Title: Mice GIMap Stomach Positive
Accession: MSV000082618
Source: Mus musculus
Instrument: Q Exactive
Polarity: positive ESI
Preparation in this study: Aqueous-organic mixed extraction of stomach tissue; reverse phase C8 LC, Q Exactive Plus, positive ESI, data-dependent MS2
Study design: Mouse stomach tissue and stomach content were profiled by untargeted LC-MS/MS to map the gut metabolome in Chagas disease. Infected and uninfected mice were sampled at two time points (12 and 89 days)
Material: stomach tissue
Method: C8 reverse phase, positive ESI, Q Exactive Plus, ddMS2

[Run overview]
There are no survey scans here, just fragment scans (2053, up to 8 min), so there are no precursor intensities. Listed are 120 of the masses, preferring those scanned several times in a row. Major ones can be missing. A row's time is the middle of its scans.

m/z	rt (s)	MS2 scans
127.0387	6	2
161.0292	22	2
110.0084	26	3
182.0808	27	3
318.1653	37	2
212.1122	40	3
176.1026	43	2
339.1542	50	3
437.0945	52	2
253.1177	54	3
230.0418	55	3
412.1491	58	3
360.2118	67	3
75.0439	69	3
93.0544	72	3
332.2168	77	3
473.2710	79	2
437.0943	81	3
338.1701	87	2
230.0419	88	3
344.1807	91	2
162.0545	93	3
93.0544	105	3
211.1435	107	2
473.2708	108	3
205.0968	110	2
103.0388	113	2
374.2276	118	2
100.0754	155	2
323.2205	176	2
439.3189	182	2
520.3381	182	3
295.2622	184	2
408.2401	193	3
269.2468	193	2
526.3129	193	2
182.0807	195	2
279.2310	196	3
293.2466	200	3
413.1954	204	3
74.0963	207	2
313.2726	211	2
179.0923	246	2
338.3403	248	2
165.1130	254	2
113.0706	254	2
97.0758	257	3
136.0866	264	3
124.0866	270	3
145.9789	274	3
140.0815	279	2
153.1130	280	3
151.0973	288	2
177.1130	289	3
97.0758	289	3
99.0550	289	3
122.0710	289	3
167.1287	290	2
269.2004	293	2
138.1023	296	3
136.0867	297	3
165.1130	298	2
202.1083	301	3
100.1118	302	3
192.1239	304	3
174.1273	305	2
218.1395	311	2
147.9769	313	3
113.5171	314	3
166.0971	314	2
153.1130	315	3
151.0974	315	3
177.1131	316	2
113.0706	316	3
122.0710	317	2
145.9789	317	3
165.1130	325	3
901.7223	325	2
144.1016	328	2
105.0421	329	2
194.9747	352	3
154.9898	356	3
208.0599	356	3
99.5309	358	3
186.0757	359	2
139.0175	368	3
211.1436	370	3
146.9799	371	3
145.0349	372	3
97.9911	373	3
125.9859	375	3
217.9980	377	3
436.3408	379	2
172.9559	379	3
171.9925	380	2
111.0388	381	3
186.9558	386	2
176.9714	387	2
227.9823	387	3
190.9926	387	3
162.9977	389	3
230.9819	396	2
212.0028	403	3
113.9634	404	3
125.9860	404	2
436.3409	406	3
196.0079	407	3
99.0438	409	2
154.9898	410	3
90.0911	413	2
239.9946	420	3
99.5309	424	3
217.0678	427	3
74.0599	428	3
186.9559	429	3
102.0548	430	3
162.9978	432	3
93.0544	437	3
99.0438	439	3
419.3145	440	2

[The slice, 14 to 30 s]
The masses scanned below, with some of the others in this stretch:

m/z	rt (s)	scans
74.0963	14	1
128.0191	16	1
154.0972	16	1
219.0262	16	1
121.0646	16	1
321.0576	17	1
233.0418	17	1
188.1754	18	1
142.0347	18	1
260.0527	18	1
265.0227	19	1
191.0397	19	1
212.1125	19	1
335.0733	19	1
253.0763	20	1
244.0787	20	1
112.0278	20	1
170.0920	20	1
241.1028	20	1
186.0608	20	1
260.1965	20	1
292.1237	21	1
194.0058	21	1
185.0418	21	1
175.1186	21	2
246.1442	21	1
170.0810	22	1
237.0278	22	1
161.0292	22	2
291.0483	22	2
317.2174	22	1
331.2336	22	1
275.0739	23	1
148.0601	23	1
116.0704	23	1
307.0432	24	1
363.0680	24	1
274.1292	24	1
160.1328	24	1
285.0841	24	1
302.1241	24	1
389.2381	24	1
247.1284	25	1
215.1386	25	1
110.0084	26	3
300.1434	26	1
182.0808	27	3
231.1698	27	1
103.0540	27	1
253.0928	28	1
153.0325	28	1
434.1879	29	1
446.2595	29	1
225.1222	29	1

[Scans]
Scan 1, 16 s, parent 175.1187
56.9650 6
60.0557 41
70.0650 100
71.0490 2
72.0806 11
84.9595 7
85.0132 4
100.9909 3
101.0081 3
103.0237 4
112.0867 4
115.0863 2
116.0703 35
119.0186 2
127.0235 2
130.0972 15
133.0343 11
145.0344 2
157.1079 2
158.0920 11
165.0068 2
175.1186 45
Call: Arginine, C6H14N4O2, [M+H]+, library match (level 2). SMILES N=C(N)NCCCC(N)C(=O)O. Class: Carboxylic acids and derivatives.
Annotated peaks:
70.0650 = C4H8N+
71.0490 = C4H7O+
72.0806 = C4H10N+
112.0867 = C5H10N3+
116.0703 = C5H10NO2+ (*CCCC(N)C(=O)O)
130.0972 = C5H12N3O+
158.0920 = C6H12N3O2+
175.1186 = precursor

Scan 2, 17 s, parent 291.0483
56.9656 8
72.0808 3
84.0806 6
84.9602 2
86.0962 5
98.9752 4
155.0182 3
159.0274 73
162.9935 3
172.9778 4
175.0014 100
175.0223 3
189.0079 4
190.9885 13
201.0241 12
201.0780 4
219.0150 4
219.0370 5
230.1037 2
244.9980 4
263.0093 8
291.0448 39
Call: Fragments with one fitting formula: 86.0962 C5H12N+, 84.0806 C5H10N+. Formula candidates: C8H12N4O6P+, score 0.09. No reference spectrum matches.

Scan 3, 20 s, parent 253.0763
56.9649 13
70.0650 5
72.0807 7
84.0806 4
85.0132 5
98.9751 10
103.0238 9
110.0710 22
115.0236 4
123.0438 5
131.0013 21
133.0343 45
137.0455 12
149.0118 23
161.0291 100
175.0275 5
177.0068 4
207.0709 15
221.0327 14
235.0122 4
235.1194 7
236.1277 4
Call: Losses from the precursor: CH2O2 to 207.0709. Fragments with one fitting formula: 137.0455 C5H5N4O+, 110.0710 C5H8N3+, 72.0807 C4H10N+, 70.0650 C4H8N+. Formula: undetermined. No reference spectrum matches.

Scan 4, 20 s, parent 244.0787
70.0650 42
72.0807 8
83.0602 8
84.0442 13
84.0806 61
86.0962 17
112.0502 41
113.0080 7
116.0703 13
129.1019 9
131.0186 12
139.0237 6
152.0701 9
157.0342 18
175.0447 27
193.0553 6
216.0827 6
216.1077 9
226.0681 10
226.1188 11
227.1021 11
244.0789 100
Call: C8H15NNaO6+; most likely C8H15NO6 as [M+Na]+. No structure assigned. (p = 0.79).
Annotated peaks:
70.0650 = C4H8N+
72.0807 = C4H10N+
84.0442 = C4H6NO+
84.0806 = C5H10N+
86.0962 = C5H12N+
116.0703 = C5H10NO2+
139.0237 = C3H7O6+
152.0701 = C8H10NO2+
226.0681 = C8H13NNaO5+
244.0789 = precursor
Ranked candidates for C8H15NO6 [M+Na]+:
N-acetylglucosamine, CC(=O)NC1C(O)OC(CO)C(O)C1O 0.25
CN(C=O)C1C(O)OC(CO)C(O)C1O 0.14
N-Acetyl-D-Mannosamine, CC(=O)NC(C=O)C(O)C(O)C(O)CO 0.09
something else 0.52

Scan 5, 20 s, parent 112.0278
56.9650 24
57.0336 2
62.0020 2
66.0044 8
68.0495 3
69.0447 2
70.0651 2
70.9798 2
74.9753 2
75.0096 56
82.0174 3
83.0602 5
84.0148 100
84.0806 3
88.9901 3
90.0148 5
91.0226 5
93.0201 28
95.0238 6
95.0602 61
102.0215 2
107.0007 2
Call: Fragments with one fitting formula: 95.0238 C4H3N2O+. Formula: undetermined. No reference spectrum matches.

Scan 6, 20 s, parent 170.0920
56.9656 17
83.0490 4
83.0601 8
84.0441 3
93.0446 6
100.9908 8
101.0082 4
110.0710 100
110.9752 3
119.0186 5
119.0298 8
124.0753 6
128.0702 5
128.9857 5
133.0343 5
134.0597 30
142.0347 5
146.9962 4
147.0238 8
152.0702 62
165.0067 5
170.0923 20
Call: Ion formula C7H12N3O2+; adduct and structure open. This scan alone may not settle the call.

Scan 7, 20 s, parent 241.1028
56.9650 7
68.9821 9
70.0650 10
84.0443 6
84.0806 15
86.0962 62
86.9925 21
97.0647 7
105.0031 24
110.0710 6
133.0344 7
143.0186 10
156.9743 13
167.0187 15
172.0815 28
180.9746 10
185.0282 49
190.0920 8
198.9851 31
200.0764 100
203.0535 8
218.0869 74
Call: Fragments with one fitting formula: 110.0710 C5H8N3+, 97.0647 C6H9O+. Formula: undetermined. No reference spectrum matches.

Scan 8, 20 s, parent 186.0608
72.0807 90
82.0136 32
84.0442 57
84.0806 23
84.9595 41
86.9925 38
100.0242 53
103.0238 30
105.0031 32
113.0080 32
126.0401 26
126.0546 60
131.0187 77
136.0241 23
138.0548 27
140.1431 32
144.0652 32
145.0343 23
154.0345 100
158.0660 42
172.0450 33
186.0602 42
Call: Losses from the precursor: CO to 158.0660, CH4O to 154.0345, C2H4O2 to 126.0401. Formula: undetermined. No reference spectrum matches.

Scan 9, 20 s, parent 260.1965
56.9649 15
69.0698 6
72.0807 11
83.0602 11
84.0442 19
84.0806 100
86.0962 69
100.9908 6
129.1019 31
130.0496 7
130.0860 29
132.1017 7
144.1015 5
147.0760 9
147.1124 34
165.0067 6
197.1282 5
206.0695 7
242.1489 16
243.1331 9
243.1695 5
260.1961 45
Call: C12H26N3O3+; most likely C12H25N3O3 as [M+H]+. No structure assigned. (p = 0.97). Class: Carboxylic acids and derivatives.
Annotated peaks:
69.0698 = C5H9+
72.0807 = C4H10N+
83.0602 = C4H7N2+
84.0442 = C4H6NO+
84.0806 = C5H10N+
86.0962 = C5H12N+
129.1019 = C6H13N2O+
130.0496 = C5H8NO3+
130.0860 = C6H12NO2+
132.1017 = C6H14NO2+
144.1015 = C7H14NO2+
147.0760 = C5H11N2O3+
147.1124 = C6H15N2O2+
197.1282 = C10H17N2O2+
243.1695 = C12H23N2O3+
260.1961 = precursor
Ranked candidates for C12H25N3O3 [M+H]+:
leucyllysine, CC(C)CC(N)C(=O)NC(CCCCN)C(=O)O 0.13
isoleucyl-lysine, CCC(C)C(N)C(=O)NC(CCCCN)C(=O)O 0.04
something else 0.83

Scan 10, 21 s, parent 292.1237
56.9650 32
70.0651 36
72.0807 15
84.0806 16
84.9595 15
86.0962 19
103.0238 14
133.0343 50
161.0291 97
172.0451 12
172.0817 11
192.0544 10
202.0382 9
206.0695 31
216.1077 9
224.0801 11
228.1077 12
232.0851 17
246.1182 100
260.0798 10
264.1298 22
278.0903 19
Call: Losses from the precursor: CO to 264.1298, CH2O2 to 246.1182, CH2O2 + H2O to 228.1077. Fragments with one fitting formula: 86.0962 C5H12N+, 84.0806 C5H10N+, 72.0807 C4H10N+, 70.0651 C4H8N+. Formula: undetermined. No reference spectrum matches.

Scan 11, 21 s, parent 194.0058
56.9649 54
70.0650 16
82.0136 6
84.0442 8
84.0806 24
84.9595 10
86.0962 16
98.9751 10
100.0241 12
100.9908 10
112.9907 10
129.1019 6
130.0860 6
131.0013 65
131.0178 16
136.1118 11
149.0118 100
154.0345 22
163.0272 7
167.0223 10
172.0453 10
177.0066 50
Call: Formula: undetermined. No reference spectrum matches.

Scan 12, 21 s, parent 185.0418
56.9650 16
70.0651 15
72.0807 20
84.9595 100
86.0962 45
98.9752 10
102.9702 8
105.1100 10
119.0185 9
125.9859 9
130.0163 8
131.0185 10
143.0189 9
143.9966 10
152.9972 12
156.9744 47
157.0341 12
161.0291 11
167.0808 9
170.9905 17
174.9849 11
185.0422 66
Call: Formula: undetermined. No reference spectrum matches.

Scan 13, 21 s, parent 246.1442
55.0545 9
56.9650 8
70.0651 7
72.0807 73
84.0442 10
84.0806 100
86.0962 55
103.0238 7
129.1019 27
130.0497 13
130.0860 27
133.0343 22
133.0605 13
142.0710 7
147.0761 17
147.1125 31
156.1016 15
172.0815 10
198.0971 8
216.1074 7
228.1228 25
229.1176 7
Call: Formula candidates: C10H20N3O4+, score 0.87. Top candidate: [M+H]+ of C10H19N3O4. If C10H20N3O4+: assigned product ions: 229.1176 C10H17N2O4+, 156.1016 C8H14NO2+, 147.1125 C6H15N2O2+, 147.0761 C5H11N2O3+, 133.0605 C4H9N2O3+, 130.0860 C6H12NO2+, 130.0497 C5H8NO3+, 129.1019 C6H13N2O+, 86.0962 C5H12N+, 84.0806 C5H10N+, 84.0442 C4H6NO+, 72.0807 C4H10N+, 70.0651 C4H8N+, 55.0545 C4H7+. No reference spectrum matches.

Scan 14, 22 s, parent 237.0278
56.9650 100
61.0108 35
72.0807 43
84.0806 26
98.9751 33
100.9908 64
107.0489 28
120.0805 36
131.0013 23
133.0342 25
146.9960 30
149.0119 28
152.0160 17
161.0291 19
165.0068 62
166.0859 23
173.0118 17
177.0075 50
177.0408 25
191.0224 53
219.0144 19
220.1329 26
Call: Losses from the precursor: CH2O2 to 191.0224, C2H4O2 to 177.0075, CH2O2 + H2O to 173.0118, C6H12O6 to 56.9650. Fragments with one fitting formula: 84.0806 C5H10N+, 72.0807 C4H10N+. Formula: undetermined. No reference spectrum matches.

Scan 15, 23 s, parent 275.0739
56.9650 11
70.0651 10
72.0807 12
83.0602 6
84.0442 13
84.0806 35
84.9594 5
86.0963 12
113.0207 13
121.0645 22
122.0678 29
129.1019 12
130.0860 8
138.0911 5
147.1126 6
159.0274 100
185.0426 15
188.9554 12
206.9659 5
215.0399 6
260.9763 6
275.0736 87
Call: Tentatively Deoxyinosine, O=c1[nH]cnc2c1ncn2C1CC(O)C(CO)O1 (C10H12N4O4, [M+Na]+). (p = 0.58).
Annotated peaks:
70.0651 = C4H8N+
72.0807 = C4H10N+
83.0602 = C4H7N2+
84.0442 = C4H6NO+
84.0806 = C5H10N+
113.0207 = C3H6NaO3+
121.0645 = C8H9O+
122.0678 = C4H9N3Na+
138.0911 = C8H12NO+
159.0274 = C5H4N4NaO+
185.0426 = C7H6N4NaO+
275.0736 = precursor
Ranked candidates for C10H12N4O4 [M+Na]+:
Deoxyinosine, O=c1[nH]cnc2c1ncn2C1CC(O)C(CO)O1 0.58
O=c1[nH]cnc2c1ncn2C1OC(CO)CC1O 0.03
something else 0.39

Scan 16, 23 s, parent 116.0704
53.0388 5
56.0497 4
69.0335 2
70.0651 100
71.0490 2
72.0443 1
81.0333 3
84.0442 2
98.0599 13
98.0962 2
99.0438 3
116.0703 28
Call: Ion formula C5H10NO2+; adduct and structure open. (p = 1.00). Class: Carboxylic acids and derivatives. Possibly formed in the source.
Annotated peaks:
53.0388 = C4H5+
56.0497 = C3H6N+
70.0651 = C4H8N+
98.0599 = C5H8NO+
116.0703 = precursor

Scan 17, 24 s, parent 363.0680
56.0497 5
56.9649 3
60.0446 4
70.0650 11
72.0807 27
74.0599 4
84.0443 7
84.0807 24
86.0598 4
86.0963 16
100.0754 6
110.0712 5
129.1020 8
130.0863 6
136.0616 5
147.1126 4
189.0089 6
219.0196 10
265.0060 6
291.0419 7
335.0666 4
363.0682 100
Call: Fragments with one fitting formula: 147.1126 C6H15N2O2+, 136.0616 C5H6N5+, 130.0863 C6H12NO2+, 129.1020 C6H13N2O+, 110.0712 C5H8N3+, 100.0754 C5H10NO+, 86.0963 C5H12N+, 86.0598 C4H8NO+, 84.0807 C5H10N+, 84.0443 C4H6NO+, 74.0599 C3H8NO+, 72.0807 C4H10N+, 70.0650 C4H8N+, 60.0446 C2H6NO+, 56.0497 C3H6N+. Formula: undetermined. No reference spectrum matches.

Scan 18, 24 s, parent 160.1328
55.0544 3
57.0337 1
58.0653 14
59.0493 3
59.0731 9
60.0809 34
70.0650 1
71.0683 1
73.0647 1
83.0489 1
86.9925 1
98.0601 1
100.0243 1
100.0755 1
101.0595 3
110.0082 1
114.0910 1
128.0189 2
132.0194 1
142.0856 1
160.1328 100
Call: Ion formula C8H18NO2+; adduct and structure open. (p = 1.00).
Annotated peaks:
55.0544 = C4H7+
58.0653 = C3H8N+
59.0493 = C3H7O+
60.0809 = C3H10N+
101.0595 = C5H9O2+
160.1328 = precursor

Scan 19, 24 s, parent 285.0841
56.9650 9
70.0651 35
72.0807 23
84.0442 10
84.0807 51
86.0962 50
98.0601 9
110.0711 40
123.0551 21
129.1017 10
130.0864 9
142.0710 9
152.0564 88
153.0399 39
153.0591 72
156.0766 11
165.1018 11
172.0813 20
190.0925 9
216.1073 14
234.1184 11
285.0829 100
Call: Ion formula C10H18KN2O5+; adduct and structure open. Another ion of the same compound would help confirm this.

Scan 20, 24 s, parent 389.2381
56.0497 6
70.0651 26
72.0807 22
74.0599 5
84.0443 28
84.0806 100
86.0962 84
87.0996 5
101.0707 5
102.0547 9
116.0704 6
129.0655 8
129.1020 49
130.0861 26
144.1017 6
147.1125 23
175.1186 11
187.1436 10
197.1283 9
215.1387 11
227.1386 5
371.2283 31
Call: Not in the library, but it fragments like glutaminylleucyllysine (CC(C)CC(NC(=O)C(N)CCC(N)=O)C(=O)NC(CCCCN)C(=O)O) offset by +0.9840 = +O -HN. That gives C17H32N4O6 ([M+H]+). The formula is firmer than the structure.
Annotated peaks:
70.0651 = C4H8N+
72.0807 = C4H10N+
74.0599 = C3H8NO+
84.0443 = C4H6NO+
84.0806 = C5H10N+
86.0962 = C5H12N+
101.0707 = C4H9N2O+
102.0547 = C4H8NO2+
116.0704 = C5H10NO2+
129.0655 = C5H9N2O2+
129.1020 = C6H13N2O+
130.0861 = C6H12NO2+
147.1125 = C6H15N2O2+
175.1186 = C6H15N4O2+
187.1436 = C9H19N2O2+
197.1283 = C10H17N2O2+
215.1387 = C10H19N2O3+
371.2283 = C17H31N4O5+

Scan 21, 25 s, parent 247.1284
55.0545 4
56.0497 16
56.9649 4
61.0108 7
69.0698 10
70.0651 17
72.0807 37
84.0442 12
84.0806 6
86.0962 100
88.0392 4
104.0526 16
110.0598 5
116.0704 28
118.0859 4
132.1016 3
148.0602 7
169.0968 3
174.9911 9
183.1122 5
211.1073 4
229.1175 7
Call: [M+H]+ of C10H18N2O5; a weak lead is H-glu-val-oh, CC(C)C(NC(=O)C(N)CCC(=O)O)C(=O)O or something close to it. (p = 0.52). Class: Carboxylic acids and derivatives.
Annotated peaks:
55.0545 = C4H7+
56.0497 = C3H6N+
69.0698 = C5H9+
70.0651 = C4H8N+
72.0807 = C4H10N+
84.0442 = C4H6NO+
84.0806 = C5H10N+
86.0962 = C5H12N+
110.0598 = C6H8NO+
116.0704 = C5H10NO2+
148.0602 = C5H10NO4+
183.1122 = C9H15N2O2+
211.1073 = C10H15N2O3+
229.1175 = C10H17N2O4+
Ranked candidates for C10H18N2O5 [M+H]+:
H-glu-val-oh, CC(C)C(NC(=O)C(N)CCC(=O)O)C(=O)O 0.42
gamma-glutamylvaline, CC(C)C(NC(=O)CCC(N)C(=O)O)C(=O)O 0.11
something else 0.47

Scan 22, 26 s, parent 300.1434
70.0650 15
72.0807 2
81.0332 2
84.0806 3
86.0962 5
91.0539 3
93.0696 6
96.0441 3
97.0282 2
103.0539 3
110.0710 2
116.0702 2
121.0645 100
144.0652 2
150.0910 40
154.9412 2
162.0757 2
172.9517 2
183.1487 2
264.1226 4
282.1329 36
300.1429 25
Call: C14H22NO6+; most likely C14H21NO6 as [M+H]+. No structure assigned. (p = 0.97).
Annotated peaks:
70.0650 = C4H8N+
86.0962 = C5H12N+
93.0696 = C7H9+
121.0645 = C8H9O+
150.0910 = C9H12NO+
282.1329 = C14H20NO5+
300.1429 = precursor
Ranked candidates for C14H21NO6 [M+H]+:
OCC1OC(O)(CNCCc2ccc(O)cc2)C(O)C1O (in silico) 0.07
O=C(CNCCc1ccc(O)cc1)C(O)C(O)C(O)CO (in silico) 0.07
something else 0.86

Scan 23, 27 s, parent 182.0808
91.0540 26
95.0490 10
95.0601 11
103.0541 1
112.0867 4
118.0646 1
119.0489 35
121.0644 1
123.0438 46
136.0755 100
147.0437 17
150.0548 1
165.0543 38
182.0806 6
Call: Ion formula C9H12NO3+; adduct and structure open. (p = 1.00). Class: Carboxylic acids and derivatives.
Annotated peaks:
91.0540 = C7H7+
95.0490 = C6H7O+
119.0489 = C8H7O+
123.0438 = C7H7O2+
136.0755 = C8H10NO+
147.0437 = C9H7O2+
165.0543 = C9H9O3+
182.0806 = precursor

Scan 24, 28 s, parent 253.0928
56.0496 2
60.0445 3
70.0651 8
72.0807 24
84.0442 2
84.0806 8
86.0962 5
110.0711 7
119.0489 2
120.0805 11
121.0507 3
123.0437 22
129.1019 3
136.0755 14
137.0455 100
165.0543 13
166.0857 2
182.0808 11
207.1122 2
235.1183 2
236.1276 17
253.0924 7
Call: Likely Deoxyinosine, O=c1[nH]cnc2c1ncn2C1CC(O)C(CO)O1 (C10H12N4O4, [M+H]+). (p = 0.72). Class: Purine nucleosides.
Annotated peaks:
70.0651 = C4H8N+
72.0807 = C4H10N+
84.0806 = C5H10N+
110.0711 = C5H8N3+
120.0805 = C8H10N+
123.0437 = C7H7O2+
136.0755 = C8H10NO+
137.0455 = C5H5N4O+ (*n1cnc2c(=O)[nH]cnc21)
182.0808 = C9H12NO3+
253.0924 = precursor
Ranked candidates for C10H12N4O4 [M+H]+:
Deoxyinosine, O=c1[nH]cnc2c1ncn2C1CC(O)C(CO)O1 0.72
something else 0.28

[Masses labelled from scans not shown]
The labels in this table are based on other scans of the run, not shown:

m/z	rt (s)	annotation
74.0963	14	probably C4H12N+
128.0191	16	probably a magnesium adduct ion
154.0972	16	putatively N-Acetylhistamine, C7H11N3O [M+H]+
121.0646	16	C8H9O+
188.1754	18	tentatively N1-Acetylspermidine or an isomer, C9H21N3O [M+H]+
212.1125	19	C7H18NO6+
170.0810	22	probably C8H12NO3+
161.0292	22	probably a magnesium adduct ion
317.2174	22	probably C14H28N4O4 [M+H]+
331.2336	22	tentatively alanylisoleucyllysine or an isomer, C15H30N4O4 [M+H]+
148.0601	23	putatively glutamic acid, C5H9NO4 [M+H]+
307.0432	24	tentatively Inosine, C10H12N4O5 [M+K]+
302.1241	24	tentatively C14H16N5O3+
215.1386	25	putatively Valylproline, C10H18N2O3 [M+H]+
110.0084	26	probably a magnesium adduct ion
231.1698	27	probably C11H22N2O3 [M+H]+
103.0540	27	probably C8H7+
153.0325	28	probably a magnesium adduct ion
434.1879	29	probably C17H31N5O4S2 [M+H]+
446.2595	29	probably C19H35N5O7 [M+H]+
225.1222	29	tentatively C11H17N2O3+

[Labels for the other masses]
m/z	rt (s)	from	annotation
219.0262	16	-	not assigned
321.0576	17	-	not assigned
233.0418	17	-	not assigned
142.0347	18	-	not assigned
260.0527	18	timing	probably [M+K]+ of the molecule that gives 244.0787 (C8H15NO6)
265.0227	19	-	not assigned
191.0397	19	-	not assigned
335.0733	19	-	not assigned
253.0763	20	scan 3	not assigned
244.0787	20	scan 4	probably C8H15NO6 [M+Na]+
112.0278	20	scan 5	not assigned
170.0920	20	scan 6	probably C7H12N3O2+
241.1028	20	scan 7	not assigned
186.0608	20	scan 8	not assigned
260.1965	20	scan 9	probably C12H25N3O3 [M+H]+
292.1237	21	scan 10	not assigned
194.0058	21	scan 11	not assigned
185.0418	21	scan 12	not assigned
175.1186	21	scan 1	putatively Arginine, C6H14N4O2 [M+H]+
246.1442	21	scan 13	not assigned
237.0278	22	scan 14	not assigned
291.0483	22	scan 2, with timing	probably [M+K]+ of the molecule that gives 275.0739 (tentatively Deoxyinosine)
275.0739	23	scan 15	tentatively Deoxyinosine, C10H12N4O4 [M+Na]+
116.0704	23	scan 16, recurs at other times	C5H10NO2+ (perhaps background, or a peak's tail)
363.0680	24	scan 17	not assigned
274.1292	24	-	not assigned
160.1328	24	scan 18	C8H18NO2+
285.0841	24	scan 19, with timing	probably [M+K]+ of the molecule that gives 247.1284 (tentatively H-glu-val-oh or an isomer)
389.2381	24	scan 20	probably C17H32N4O6 [M+H]+
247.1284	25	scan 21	tentatively H-glu-val-oh or an isomer, C10H18N2O5 [M+H]+
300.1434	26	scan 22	probably C14H21NO6 [M+H]+
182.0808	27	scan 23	C9H12NO3+
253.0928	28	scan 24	likely Deoxyinosine, C10H12N4O4 [M+H]+

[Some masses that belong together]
- At 20 s, 2 masses probably come from one molecule, C8H15NO6: 244.0787 [M+Na]+ and 260.0527 [M+K]+.
- At 23 s, 2 masses probably come from one molecule, tentatively Deoxyinosine (C10H12N4O4): 275.0739 [M+Na]+ and 291.0483 [M+K]+.
- At 25 s, 2 masses probably come from one molecule, tentatively H-glu-val-oh or an isomer (C10H18N2O5): 247.1284 [M+H]+ and 285.0841 [M+K]+.